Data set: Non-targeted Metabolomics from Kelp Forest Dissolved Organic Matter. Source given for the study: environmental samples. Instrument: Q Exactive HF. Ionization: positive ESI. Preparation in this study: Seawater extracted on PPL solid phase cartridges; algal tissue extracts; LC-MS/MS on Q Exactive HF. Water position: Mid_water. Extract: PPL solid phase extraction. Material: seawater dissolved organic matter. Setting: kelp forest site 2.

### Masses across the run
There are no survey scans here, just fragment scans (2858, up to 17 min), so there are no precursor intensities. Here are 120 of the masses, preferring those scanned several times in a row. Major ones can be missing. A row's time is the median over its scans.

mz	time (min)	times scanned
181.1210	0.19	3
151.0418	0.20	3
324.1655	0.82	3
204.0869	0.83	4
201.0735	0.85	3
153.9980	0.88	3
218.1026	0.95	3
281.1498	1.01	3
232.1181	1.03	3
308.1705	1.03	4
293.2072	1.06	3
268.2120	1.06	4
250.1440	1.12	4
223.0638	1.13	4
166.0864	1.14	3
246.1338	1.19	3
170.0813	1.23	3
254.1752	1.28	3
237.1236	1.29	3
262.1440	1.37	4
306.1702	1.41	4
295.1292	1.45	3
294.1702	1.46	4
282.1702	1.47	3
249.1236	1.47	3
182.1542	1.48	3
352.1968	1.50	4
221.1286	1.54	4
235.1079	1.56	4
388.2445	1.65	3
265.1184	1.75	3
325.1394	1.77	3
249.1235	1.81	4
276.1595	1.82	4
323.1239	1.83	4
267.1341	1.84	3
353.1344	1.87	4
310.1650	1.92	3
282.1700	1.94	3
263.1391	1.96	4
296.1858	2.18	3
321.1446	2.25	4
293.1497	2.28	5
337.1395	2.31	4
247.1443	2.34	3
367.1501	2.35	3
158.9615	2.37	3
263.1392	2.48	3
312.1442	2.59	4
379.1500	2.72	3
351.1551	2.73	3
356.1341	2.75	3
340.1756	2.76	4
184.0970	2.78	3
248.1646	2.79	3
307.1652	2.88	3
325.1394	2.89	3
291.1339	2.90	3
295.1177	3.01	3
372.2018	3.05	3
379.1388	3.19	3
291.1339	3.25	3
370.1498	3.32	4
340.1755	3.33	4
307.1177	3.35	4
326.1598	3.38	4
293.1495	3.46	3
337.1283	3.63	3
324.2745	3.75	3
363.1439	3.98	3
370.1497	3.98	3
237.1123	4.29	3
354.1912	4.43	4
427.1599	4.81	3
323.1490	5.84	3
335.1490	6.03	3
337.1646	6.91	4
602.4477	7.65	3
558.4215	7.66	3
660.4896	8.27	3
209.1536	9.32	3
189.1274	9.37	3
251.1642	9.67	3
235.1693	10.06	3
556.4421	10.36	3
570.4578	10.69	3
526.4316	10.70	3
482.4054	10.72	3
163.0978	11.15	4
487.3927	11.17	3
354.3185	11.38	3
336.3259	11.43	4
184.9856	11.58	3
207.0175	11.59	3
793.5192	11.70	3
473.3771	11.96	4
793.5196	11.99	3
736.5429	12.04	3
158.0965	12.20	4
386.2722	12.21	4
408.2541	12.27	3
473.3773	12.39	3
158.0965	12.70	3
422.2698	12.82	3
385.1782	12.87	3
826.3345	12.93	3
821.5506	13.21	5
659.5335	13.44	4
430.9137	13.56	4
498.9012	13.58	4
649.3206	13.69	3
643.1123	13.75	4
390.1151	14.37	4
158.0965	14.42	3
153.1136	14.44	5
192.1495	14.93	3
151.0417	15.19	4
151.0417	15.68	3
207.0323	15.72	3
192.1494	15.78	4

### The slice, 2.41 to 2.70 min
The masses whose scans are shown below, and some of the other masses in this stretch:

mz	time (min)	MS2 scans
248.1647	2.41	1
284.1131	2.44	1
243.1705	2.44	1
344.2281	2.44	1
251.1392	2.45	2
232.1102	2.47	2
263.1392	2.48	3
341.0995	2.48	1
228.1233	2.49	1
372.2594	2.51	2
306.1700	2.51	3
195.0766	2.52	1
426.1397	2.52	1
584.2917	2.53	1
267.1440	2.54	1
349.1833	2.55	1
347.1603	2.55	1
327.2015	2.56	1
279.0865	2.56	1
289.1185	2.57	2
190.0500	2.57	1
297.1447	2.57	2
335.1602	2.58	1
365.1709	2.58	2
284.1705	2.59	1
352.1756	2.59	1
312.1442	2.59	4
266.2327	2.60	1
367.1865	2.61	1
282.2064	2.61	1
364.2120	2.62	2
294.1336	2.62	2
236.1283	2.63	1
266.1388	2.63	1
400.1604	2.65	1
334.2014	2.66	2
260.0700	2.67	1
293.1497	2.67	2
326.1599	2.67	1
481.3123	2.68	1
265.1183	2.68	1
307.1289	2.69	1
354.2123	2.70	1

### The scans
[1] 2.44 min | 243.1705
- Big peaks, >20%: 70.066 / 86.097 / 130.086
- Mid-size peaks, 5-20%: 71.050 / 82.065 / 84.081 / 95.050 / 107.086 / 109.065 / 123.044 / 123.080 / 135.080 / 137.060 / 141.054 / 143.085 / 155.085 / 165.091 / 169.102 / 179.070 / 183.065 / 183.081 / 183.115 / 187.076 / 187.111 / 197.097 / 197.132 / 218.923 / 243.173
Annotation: C12H23N2O3+; most likely C12H22N2O3 as [M+H]+. No structure assigned. Estimated probability 0.91. Likely class: Carboxylic acids and derivatives. A better scan would help confirm this.
Peak assignments:
- 243.173: C12H23N2O3+ (precursor)
- 165.091: C10H13O2+
- 143.085: C11H11+
- 141.054: C7H9O3+ (C5H14N2 lost)
- 135.080: C9H11O+
- 130.086: C6H12NO2+ (C6H11NO lost)
- 123.080: C8H11O+ (C4H12N2O2 lost)
- 123.044: C7H7O2+
- 109.065: C7H9O+ (C5H14N2O2 lost)
- 107.086: C8H11+ (C4H12N2O3 lost)
- 95.050: C6H7O+ (C6H16N2O2 lost)
- 86.097: C5H12N+ (C7H11NO3 lost)
- 84.081: C5H10N+ (C7H13NO3 lost)
- 82.065: C5H8N+ (C7H15NO3 lost)
- 71.050: C4H7O+ (C8H16N2O2 lost)
- 70.066: C4H8N+ (C8H15NO3 lost)

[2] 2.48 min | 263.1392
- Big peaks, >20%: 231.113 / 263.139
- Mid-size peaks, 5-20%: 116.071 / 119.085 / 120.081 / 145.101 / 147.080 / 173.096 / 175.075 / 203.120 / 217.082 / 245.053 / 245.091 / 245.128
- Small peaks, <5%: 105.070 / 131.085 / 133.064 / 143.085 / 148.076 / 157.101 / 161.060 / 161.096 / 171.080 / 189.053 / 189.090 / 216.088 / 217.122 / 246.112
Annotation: Ion formula C14H19N2O3+; adduct and structure open. Estimated probability 0.98.
Peak assignments:
- 263.139: C14H19N2O3+ (precursor)
- 246.112: C14H16NO3+ (NH3 lost)
- 231.113: C13H15N2O2+ (CH4O lost)
- 175.075: C11H11O2+ (C3H8N2O lost)
- 173.096: C12H13O+ (C2H6N2O2 lost)
- 171.080: C12H11O+ (C2H8N2O2 lost)
- 161.096: C11H13O+ (C3H6N2O2 lost)
- 161.060: C10H9O2+ (C4H10N2O lost)
- 157.101: C12H13+ (C2H6N2O3 lost)
- 148.076: C9H10NO+ (C5H9NO2 lost)
- 147.080: C10H11O+ (C4H8N2O2 lost)
- 145.101: C11H13+ (C3H6N2O3 lost)
- 143.085: C11H11+ (C3H8N2O3 lost)
- 133.064: C9H9O+ (C5H10N2O2 lost)
- 131.085: C10H11+ (C4H8N2O3 lost)
- 120.081: C8H10N+ (C6H9NO3 lost)
- 119.085: C9H11+ (C5H8N2O3 lost)
- 116.071: C5H10NO2+ (C9H9NO lost)
- 105.070: C8H9+ (C6H10N2O3 lost)

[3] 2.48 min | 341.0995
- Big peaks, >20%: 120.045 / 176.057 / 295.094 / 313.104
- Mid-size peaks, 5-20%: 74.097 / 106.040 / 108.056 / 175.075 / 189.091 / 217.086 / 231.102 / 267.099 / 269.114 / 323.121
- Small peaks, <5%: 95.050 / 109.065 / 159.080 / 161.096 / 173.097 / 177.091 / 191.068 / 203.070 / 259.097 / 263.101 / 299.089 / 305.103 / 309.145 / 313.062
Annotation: [M+H]+ of C15H12N6O4; best candidate, uncertain: Nc1nc2ncc(CN(C=O)c3ccc(C(=O)O)cc3)nc2c(=O)[nH]1. Estimated probability 0.52.
Peak assignments:
- 313.104: C14H13N6O3+ (CO lost)
- 299.089: C13H11N6O3+ (C2H2O lost)
- 176.057: C7H6N5O+ (C8H7NO3 lost)
- 175.075: C11H11O2+ (C4H2N6O2 lost)
- 120.045: C7H6NO+
- 108.056: C5H6N3+
- 106.040: C5H4N3+
Structure candidates for C15H12N6O4 [M+H]+, most likely first:
- Nc1nc2ncc(CN(C=O)c3ccc(C(=O)O)cc3)nc2c(=O)[nH]1, p=0.52
- Nc1nc2ncc(CNc3ccc(C(=O)C(=O)O)cc3)nc2c(=O)[nH]1, p=0.05
- none of these, p=0.43

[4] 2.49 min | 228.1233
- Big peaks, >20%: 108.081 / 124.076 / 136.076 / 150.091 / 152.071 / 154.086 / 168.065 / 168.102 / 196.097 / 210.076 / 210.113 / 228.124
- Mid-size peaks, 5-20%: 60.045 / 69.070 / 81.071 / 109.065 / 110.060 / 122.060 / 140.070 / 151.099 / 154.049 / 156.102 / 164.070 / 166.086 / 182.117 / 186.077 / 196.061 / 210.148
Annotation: C11H18NO4+; most likely C11H17NO4 as [M+H]+. No structure assigned. Estimated probability 0.83.
Peak assignments:
- 228.124: C11H18NO4+ (precursor)
- 210.113: C11H16NO3+ (H2O lost)
- 196.097: C10H14NO3+ (CH4O lost)
- 186.077: C8H12NO4+ (C3H6 lost)
- 168.102: C9H14NO2+ (C2H4O2 lost)
- 168.065: C8H10NO3+ (C3H8O lost)
- 166.086: C9H12NO2+ (C2H6O2 lost)
- 164.070: C9H10NO2+
- 156.102: C8H14NO2+ (C3H4O2 lost)
- 154.086: C8H12NO2+ (C3H6O2 lost)
- 152.071: C8H10NO2+ (C3H8O2 lost)
- 151.099: C9H13NO+•
- 150.091: C9H12NO+ (C2H6O3 lost)
- 136.076: C8H10NO+ (C3H8O3 lost)
- 124.076: C7H10NO+ (C4H8O3 lost)
- 122.060: C7H8NO+ (C4H10O3 lost)
- 110.060: C6H8NO+ (C5H10O3 lost)
- 109.065: C7H9O+ (C4H9NO3 lost)
- 108.081: C7H10N+ (C4H8O4 lost)
- 81.071: C6H9+ (C5H9NO4 lost)
- 69.070: C5H9+ (C6H9NO4 lost)
- 60.045: C2H6NO+ (C9H12O3 lost)

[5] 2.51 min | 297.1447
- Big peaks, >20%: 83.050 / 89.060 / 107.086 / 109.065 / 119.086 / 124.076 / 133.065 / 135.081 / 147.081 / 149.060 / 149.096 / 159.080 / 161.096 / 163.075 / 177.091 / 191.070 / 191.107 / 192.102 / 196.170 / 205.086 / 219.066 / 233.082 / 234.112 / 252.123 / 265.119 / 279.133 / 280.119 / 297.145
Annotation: Ion formula probably C14H21N2O5+. This ion alone may not settle the call. Estimated probability 0.76.
Peak assignments:
- 297.145: C14H21N2O5+ (precursor)
- 280.119: C14H18NO5+ (NH3 lost)
- 265.119: C13H17N2O4+ (CH4O lost)
- 252.123: C13H18NO4+ (CH3NO lost)
- 234.112: C13H16NO3+ (CH5NO2 lost)
- 233.082: C13H13O4+
- 219.066: C12H11O4+
- 205.086: C12H13O3+ (C2H8N2O2 lost)
- 192.102: C11H14NO2+ (C3H7NO3 lost)
- 191.107: C12H15O2+ (C2H6N2O3 lost)
- 191.070: C11H11O3+ (C3H10N2O2 lost)
- 177.091: C11H13O2+ (C3H8N2O3 lost)
- 163.075: C10H11O2+ (C4H10N2O3 lost)
- 161.096: C11H13O+ (C3H8N2O4 lost)
- 159.080: C11H11O+ (C3H10N2O4 lost)
- 149.096: C10H13O+ (C4H8N2O4 lost)
- 149.060: C9H9O2+ (C5H12N2O3 lost)
- 147.081: C10H11O+ (C4H10N2O4 lost)
- 135.081: C9H11O+ (C5H10N2O4 lost)
- 133.065: C9H9O+ (C5H12N2O4 lost)
- 124.076: C7H10NO+ (C7H11NO4 lost)
- 119.086: C9H11+ (C5H10N2O5 lost)
- 109.065: C7H9O+ (C7H12N2O4 lost)
- 107.086: C8H11+ (C6H10N2O5 lost)
- 89.060: C4H9O2+
- 83.050: C5H7O+

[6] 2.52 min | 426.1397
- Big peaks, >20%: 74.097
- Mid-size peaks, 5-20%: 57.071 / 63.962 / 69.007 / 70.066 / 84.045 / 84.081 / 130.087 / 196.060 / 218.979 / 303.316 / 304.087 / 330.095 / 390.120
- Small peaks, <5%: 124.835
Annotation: Fragments with one fitting formula: 130.087 C6H12NO2+, 84.081 C5H10N+, 74.097 C4H12N+, 70.066 C4H8N+.

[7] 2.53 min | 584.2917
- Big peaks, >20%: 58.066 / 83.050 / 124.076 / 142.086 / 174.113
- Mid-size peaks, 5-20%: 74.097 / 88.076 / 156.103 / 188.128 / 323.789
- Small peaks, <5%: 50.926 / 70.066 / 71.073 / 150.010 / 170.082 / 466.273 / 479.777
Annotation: Fragments with one fitting formula: 174.113 C8H16NO3+, 156.103 C8H14NO2+, 124.076 C7H10NO+, 83.050 C5H7O+, 74.097 C4H12N+.

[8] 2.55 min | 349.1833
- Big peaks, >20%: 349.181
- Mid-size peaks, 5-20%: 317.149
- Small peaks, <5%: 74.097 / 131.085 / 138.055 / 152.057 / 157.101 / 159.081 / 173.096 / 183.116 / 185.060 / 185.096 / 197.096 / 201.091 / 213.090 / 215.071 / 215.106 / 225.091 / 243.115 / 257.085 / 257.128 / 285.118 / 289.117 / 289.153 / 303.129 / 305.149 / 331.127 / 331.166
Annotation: Fragments with one fitting formula: 159.081 C11H11O+, 138.055 C7H8NO2+, 131.085 C10H11+, 74.097 C4H12N+.

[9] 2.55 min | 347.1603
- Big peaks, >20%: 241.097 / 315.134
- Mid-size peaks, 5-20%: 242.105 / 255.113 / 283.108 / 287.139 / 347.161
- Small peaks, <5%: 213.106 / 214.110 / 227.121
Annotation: Ion formula C18H23N2O5+; adduct and structure open.

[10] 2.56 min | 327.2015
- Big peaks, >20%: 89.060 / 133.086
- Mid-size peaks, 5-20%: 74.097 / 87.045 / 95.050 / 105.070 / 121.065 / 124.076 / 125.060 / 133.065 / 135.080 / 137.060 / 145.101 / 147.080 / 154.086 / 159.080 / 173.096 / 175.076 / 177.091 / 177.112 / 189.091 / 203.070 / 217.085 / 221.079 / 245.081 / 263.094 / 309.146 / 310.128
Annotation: [M+H]+ of C14H30O8; best candidate, uncertain: heptaethylene glycol, OCCOCCOCCOCCOCCOCCOCCO. Estimated probability 0.62. Likely class: Organooxygen compounds.
Peak assignments:
- 177.091: C11H13O2+
- 175.076: C11H11O2+
- 173.096: C12H13O+
- 159.080: C11H11O+
- 147.080: C10H11O+
- 145.101: C11H13+
- 137.060: C8H9O2+
- 135.080: C9H11O+
- 133.086: C6H13O3+ (C8H18O5 lost)
- 133.065: C9H9O+
- 125.060: C7H9O2+
- 121.065: C8H9O+
- 105.070: C8H9+
- 95.050: C6H7O+
- 89.060: C4H9O2+
- 87.045: C4H7O2+
Structure candidates for C14H30O8 [M+H]+, most likely first:
- heptaethylene glycol, OCCOCCOCCOCCOCCOCCOCCO, p=0.62
- none of these, p=0.38

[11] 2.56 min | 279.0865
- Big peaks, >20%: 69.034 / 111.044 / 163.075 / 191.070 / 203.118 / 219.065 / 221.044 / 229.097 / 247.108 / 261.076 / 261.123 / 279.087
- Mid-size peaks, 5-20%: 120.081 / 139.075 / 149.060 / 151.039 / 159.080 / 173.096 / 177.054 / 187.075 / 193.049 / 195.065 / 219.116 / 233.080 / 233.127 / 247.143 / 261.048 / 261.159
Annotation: Losses from the precursor: H2O to 261.076, C2H4O2 to 219.065. Fragments with one fitting formula: 151.039 C8H7O3+, 120.081 C8H10N+, 111.044 C6H7O2+, 69.034 C4H5O+.

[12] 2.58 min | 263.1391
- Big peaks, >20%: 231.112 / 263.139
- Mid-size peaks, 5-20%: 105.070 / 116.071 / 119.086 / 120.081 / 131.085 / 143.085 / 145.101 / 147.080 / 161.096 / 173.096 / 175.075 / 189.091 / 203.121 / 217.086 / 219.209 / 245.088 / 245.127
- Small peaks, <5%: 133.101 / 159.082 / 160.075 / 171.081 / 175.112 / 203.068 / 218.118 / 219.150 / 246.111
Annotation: Ion formula probably C14H19N2O3+. Estimated probability 0.85.
Peak assignments:
- 263.139: C14H19N2O3+ (precursor)
- 219.150: C13H19N2O+ (CO2 lost)
- 218.118: C13H16NO2+ (CH3NO lost)
- 217.086: C13H13O3+ (CH6N2 lost)
- 189.091: C12H13O2+ (C2H6N2O lost)
- 175.112: C12H15O+ (C2H4N2O2 lost)
- 175.075: C11H11O2+ (C3H8N2O lost)
- 173.096: C12H13O+ (C2H6N2O2 lost)
- 171.081: C12H11O+ (C2H8N2O2 lost)
- 161.096: C11H13O+ (C3H6N2O2 lost)
- 160.075: C10H10NO+ (C4H9NO2 lost)
- 159.082: C11H11O+ (C3H8N2O2 lost)
- 147.080: C10H11O+ (C4H8N2O2 lost)
- 145.101: C11H13+ (C3H6N2O3 lost)
- 143.085: C11H11+ (C3H8N2O3 lost)
- 133.101: C10H13+ (C4H6N2O3 lost)
- 131.085: C10H11+ (C4H8N2O3 lost)
- 120.081: C8H10N+ (C6H9NO3 lost)
- 119.086: C9H11+ (C5H8N2O3 lost)
- 116.071: C5H10NO2+ (C9H9NO lost)
- 105.070: C8H9+ (C6H10N2O3 lost)
Structure candidates for C14H18N2O3 [M+H]+, most likely first:
- Reposal, CCC1(C2=CC3CCC(C2)C3)C(=O)NC(=O)NC1=O, p=0.09
- Methohexital, C=CCC1(C(C)C#CCC)C(=O)NC(=O)N(C)C1=O, p=0.04
- none of these, p=0.87

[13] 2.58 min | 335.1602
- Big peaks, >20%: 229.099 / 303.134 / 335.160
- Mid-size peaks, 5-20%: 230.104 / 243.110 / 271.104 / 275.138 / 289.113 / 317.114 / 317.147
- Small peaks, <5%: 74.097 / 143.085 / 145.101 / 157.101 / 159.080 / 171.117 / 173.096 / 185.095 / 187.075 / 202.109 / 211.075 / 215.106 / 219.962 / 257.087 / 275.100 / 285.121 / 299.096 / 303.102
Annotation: Ion formula C17H23N2O5+; adduct and structure open. This ion alone may not settle the call.

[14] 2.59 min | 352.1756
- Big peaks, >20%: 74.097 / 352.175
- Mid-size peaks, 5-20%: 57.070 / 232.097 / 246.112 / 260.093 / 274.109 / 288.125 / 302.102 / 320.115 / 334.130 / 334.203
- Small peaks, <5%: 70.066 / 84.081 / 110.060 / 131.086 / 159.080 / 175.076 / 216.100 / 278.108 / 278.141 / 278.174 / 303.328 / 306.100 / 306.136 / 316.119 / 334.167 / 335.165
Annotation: Ion formula probably C18H26NO6+. A better scan would help confirm this. Estimated probability 0.83.
Peak assignments:
- 352.175: C18H26NO6+ (precursor)
- 334.167: C18H24NO5+ (H2O lost)
- 288.125: C16H18NO4+
- 274.109: C15H16NO4+
- 232.097: C13H14NO3+ (C5H12O3 lost)
- 175.076: C11H11O2+ (C7H15NO4 lost)
- 74.097: C4H12N+
- 57.070: C4H9+
Structure candidates for C18H25NO6 [M+H]+, most likely first:
- Retrorsine, CC=C1CC(C)C(O)(CO)C(=O)OCC2=CCN3CCC(OC1=O)C23, p=0.08
- Anacrotine, CC=C1CC(C)C(C)(O)C(=O)OCC2=CCN3CC(O)C(OC1=O)C23, p=0.06
- Senecionine N-oxide, CC=C1CC(C)C(C)(O)C(=O)OCC2=CC[N+]3([O-])CCC(OC1=O)C23, p=0.03
- CCCN1c2cc(OC)c(OC)cc2C(O)=C(CC(=O)OCC)C1O, p=0.03
- none of these, p=0.80

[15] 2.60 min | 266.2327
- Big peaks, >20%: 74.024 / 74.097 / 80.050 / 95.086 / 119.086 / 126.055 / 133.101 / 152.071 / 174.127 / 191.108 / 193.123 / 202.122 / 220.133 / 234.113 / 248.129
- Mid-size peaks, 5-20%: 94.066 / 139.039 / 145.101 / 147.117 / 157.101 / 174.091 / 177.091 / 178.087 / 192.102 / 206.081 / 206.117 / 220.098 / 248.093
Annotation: Fragments with one fitting formula: 74.097 C4H12N+.

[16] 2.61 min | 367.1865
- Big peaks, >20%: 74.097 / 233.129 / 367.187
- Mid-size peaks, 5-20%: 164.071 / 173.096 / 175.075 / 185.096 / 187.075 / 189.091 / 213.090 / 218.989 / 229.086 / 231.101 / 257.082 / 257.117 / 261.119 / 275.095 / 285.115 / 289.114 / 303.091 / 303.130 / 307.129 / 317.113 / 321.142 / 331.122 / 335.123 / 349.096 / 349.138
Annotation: Ion formula probably C18H27N2O6+. This ion alone may not settle the call.

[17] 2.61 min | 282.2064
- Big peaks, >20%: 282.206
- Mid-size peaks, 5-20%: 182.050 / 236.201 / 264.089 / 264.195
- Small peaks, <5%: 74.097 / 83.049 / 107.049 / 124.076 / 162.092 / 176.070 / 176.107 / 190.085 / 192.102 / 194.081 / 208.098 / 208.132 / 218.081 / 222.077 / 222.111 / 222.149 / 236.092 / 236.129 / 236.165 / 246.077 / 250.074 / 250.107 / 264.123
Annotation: Ion formula C16H28NO3+; adduct and structure open.

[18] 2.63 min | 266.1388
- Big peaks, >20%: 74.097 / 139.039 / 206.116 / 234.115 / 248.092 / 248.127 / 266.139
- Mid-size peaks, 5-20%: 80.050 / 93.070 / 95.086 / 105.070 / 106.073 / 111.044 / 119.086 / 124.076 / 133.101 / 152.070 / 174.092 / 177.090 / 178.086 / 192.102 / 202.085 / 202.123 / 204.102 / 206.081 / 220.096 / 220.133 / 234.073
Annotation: Ion formula C14H20NO4+; adduct and structure open. Estimated probability 0.95.
Peak assignments:
- 266.139: C14H20NO4+ (precursor)
- 220.133: C13H18NO2+ (CH2O2 lost)
- 206.081: C11H12NO3+ (C3H8O lost)
- 204.102: C12H14NO2+ (C2H6O2 lost)
- 202.123: C13H16NO+ (CH2O2 + H2O lost)
- 192.102: C11H14NO2+ (C3H6O2 lost)
- 178.086: C10H12NO2+ (C4H8O2 lost)
- 174.092: C11H12NO+ (C3H8O3 lost)
- 152.070: C8H10NO2+ (C6H10O2 lost)
- 139.039: C7H7O3+ (C7H13NO lost)
- 133.101: C10H13+ (C4H7NO4 lost)
- 124.076: C7H10NO+ (C7H10O3 lost)
- 119.086: C9H11+ (C5H9NO4 lost)
- 111.044: C6H7O2+ (C8H13NO2 lost)
- 105.070: C8H9+ (C6H11NO4 lost)
- 95.086: C7H11+ (C7H9NO4 lost)
- 93.070: C7H9+ (C7H11NO4 lost)
- 80.050: C5H6N+ (C9H14O4 lost)
- 74.097: C4H12N+ (C10H8O4 lost)

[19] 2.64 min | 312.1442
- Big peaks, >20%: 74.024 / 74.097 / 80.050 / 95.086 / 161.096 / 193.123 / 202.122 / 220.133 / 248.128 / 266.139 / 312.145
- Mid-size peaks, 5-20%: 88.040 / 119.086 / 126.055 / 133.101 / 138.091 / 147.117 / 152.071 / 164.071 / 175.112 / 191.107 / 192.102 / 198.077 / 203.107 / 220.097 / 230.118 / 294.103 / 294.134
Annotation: Level 2: 3-Pyrrolidineacetic acid, 2-carboxy-4-[(1Z,3E,5R)-5-carboxy-1-methyl-1,3-hexadien-1-yl]-, (2S,3S,4S)- | C15H21NO6 | [M+H]+ | O=C(O)CC1C(C(C)=CC=CC(C)C(=O)O)CNC1C(=O)O.
Peak assignments:
- 312.145: C15H22NO6+ (precursor)
- 294.134: C15H20NO5+ (H2O lost)
- 266.139: C14H20NO4+ (CH2O2 lost)
- 248.128: C14H18NO3+ (CH2O2 + H2O lost)
- 230.118: C14H16NO2+
- 220.133: C13H18NO2+ (C2H4O4 lost)
- 203.107: C13H15O2+ (C2H7NO4 lost)
- 198.077: C9H12NO4+ (C6H10O2 lost)
- 193.123: C12H17O2+ (C3H5NO4 lost)
- 192.102: C11H14NO2+ (C4H8O4 lost)
- 191.107: C12H15O2+ (C3H7NO4 lost)
- 175.112: C12H15O+ (C3H7NO5 lost)
- 161.096: C11H13O+ (C4H9NO5 lost)
- 152.071: C8H10NO2+ (C7H12O4 lost)
- 147.117: C11H15+ (C4H7NO6 lost)
- 133.101: C10H13+ (C5H9NO6 lost)
- 126.055: C6H8NO2+ (C9H14O4 lost)
- 119.086: C9H11+ (C6H11NO6 lost)
- 95.086: C7H11+
- 88.040: C3H6NO2+
- 80.050: C5H6N+
- 74.024: C2H4NO2+

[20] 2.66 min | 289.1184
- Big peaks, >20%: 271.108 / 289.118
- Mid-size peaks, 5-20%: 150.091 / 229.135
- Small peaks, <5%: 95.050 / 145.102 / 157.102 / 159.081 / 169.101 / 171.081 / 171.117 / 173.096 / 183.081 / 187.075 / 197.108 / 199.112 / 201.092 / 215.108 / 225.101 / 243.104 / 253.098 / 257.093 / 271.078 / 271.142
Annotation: Ion formula C15H17N2O4+; adduct and structure open. Estimated probability 0.99.
Peak assignments:
- 289.118: C15H17N2O4+ (precursor)
- 271.108: C15H15N2O3+ (H2O lost)
- 257.093: C14H13N2O3+ (CH4O lost)
- 150.091: C9H12NO+ (C6H5NO3 lost)

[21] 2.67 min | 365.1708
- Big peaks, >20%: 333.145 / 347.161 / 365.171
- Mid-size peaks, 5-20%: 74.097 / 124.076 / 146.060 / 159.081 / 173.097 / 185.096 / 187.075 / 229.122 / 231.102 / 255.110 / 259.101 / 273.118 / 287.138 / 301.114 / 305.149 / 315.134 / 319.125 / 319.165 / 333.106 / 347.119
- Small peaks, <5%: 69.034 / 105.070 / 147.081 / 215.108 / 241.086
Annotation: Ion formula probably C18H25N2O6+. Estimated probability 0.72.
Peak assignments:
- 365.171: C18H25N2O6+ (precursor)
- 347.161: C18H23N2O5+ (H2O lost)
- 333.145: C17H21N2O5+ (CH4O lost)
- 319.165: C17H23N2O4+ (CH2O2 lost)
- 315.134: C17H19N2O4+
- 287.138: C13H21NO6+•
- 241.086: C15H13O3+
- 231.102: C14H15O3+ (C4H10N2O3 lost)
- 229.122: C15H17O2+ (C3H8N2O4 lost)
- 215.108: C14H15O2+ (C4H10N2O4 lost)
- 187.075: C12H11O2+ (C6H14N2O4 lost)
- 185.096: C13H13O+ (C5H12N2O5 lost)
- 173.097: C12H13O+ (C6H12N2O5 lost)
- 159.081: C11H11O+
- 147.081: C10H11O+
- 146.060: C9H8NO+
- 124.076: C7H10NO+
- 105.070: C8H9+
- 74.097: C4H12N+
- 69.034: C4H5O+

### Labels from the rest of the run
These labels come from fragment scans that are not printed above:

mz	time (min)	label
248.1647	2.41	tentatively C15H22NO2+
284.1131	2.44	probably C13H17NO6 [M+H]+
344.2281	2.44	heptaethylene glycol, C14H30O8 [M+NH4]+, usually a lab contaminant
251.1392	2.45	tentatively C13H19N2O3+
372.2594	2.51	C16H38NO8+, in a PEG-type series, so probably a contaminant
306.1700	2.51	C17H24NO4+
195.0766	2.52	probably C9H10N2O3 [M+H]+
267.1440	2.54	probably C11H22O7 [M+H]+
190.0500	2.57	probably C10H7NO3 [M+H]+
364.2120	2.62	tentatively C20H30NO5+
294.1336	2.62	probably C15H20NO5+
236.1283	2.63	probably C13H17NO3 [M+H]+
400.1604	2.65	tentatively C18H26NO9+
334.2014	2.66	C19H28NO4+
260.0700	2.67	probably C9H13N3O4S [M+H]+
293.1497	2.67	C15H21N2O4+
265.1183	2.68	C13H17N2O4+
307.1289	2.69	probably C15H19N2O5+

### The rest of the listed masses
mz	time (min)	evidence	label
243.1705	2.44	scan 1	probably C12H22N2O3 [M+H]+
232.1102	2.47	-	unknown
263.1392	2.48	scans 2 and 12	C14H19N2O3+
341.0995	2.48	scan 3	tentatively Nc1nc2ncc(CN(C=O)c3ccc(C(=O)O)cc3)nc2c(=O)[nH]1, C15H12N6O4 [M+H]+
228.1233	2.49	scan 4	probably C11H17NO4 [M+H]+
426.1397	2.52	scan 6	unknown
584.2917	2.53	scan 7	unknown
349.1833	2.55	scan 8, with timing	probably [M+Na]+ of the molecule that gives 327.2015 (tentatively heptaethylene glycol), usually a lab contaminant
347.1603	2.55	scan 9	probably C18H23N2O5+
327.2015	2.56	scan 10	tentatively heptaethylene glycol, C14H30O8 [M+H]+, usually a lab contaminant
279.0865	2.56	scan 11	unknown
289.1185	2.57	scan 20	C15H17N2O4+
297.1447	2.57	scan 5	tentatively C14H21N2O5+
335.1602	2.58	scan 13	probably C17H23N2O5+
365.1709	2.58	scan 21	tentatively C18H25N2O6+
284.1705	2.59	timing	probably [M+NH4]+ of the molecule that gives 267.1440 (C11H22O7)
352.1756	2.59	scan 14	tentatively C18H26NO6+
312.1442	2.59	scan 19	putatively 3-Pyrrolidineacetic acid, 2-carboxy-4-[(1Z,3E,5R)-5-carboxy-1-methyl-1,3-hexadien-1-yl]-, (2S,3S,4S)-, C15H21NO6 [M+H]+
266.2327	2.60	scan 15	unknown
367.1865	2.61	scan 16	tentatively C18H27N2O6+
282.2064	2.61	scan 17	probably C16H28NO3+
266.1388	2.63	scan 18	C14H20NO4+
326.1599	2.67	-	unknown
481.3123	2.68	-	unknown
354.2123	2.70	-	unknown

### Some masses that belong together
- At 2.54 min, 2 masses probably come from one molecule, C11H22O7: 267.1440 [M+H]+ and 284.1705 [M+NH4]+.
- At 2.56 min, 2 masses probably come from one molecule, tentatively heptaethylene glycol (C14H30O8), usually a lab contaminant: 327.2015 [M+H]+ and 349.1833 [M+Na]+.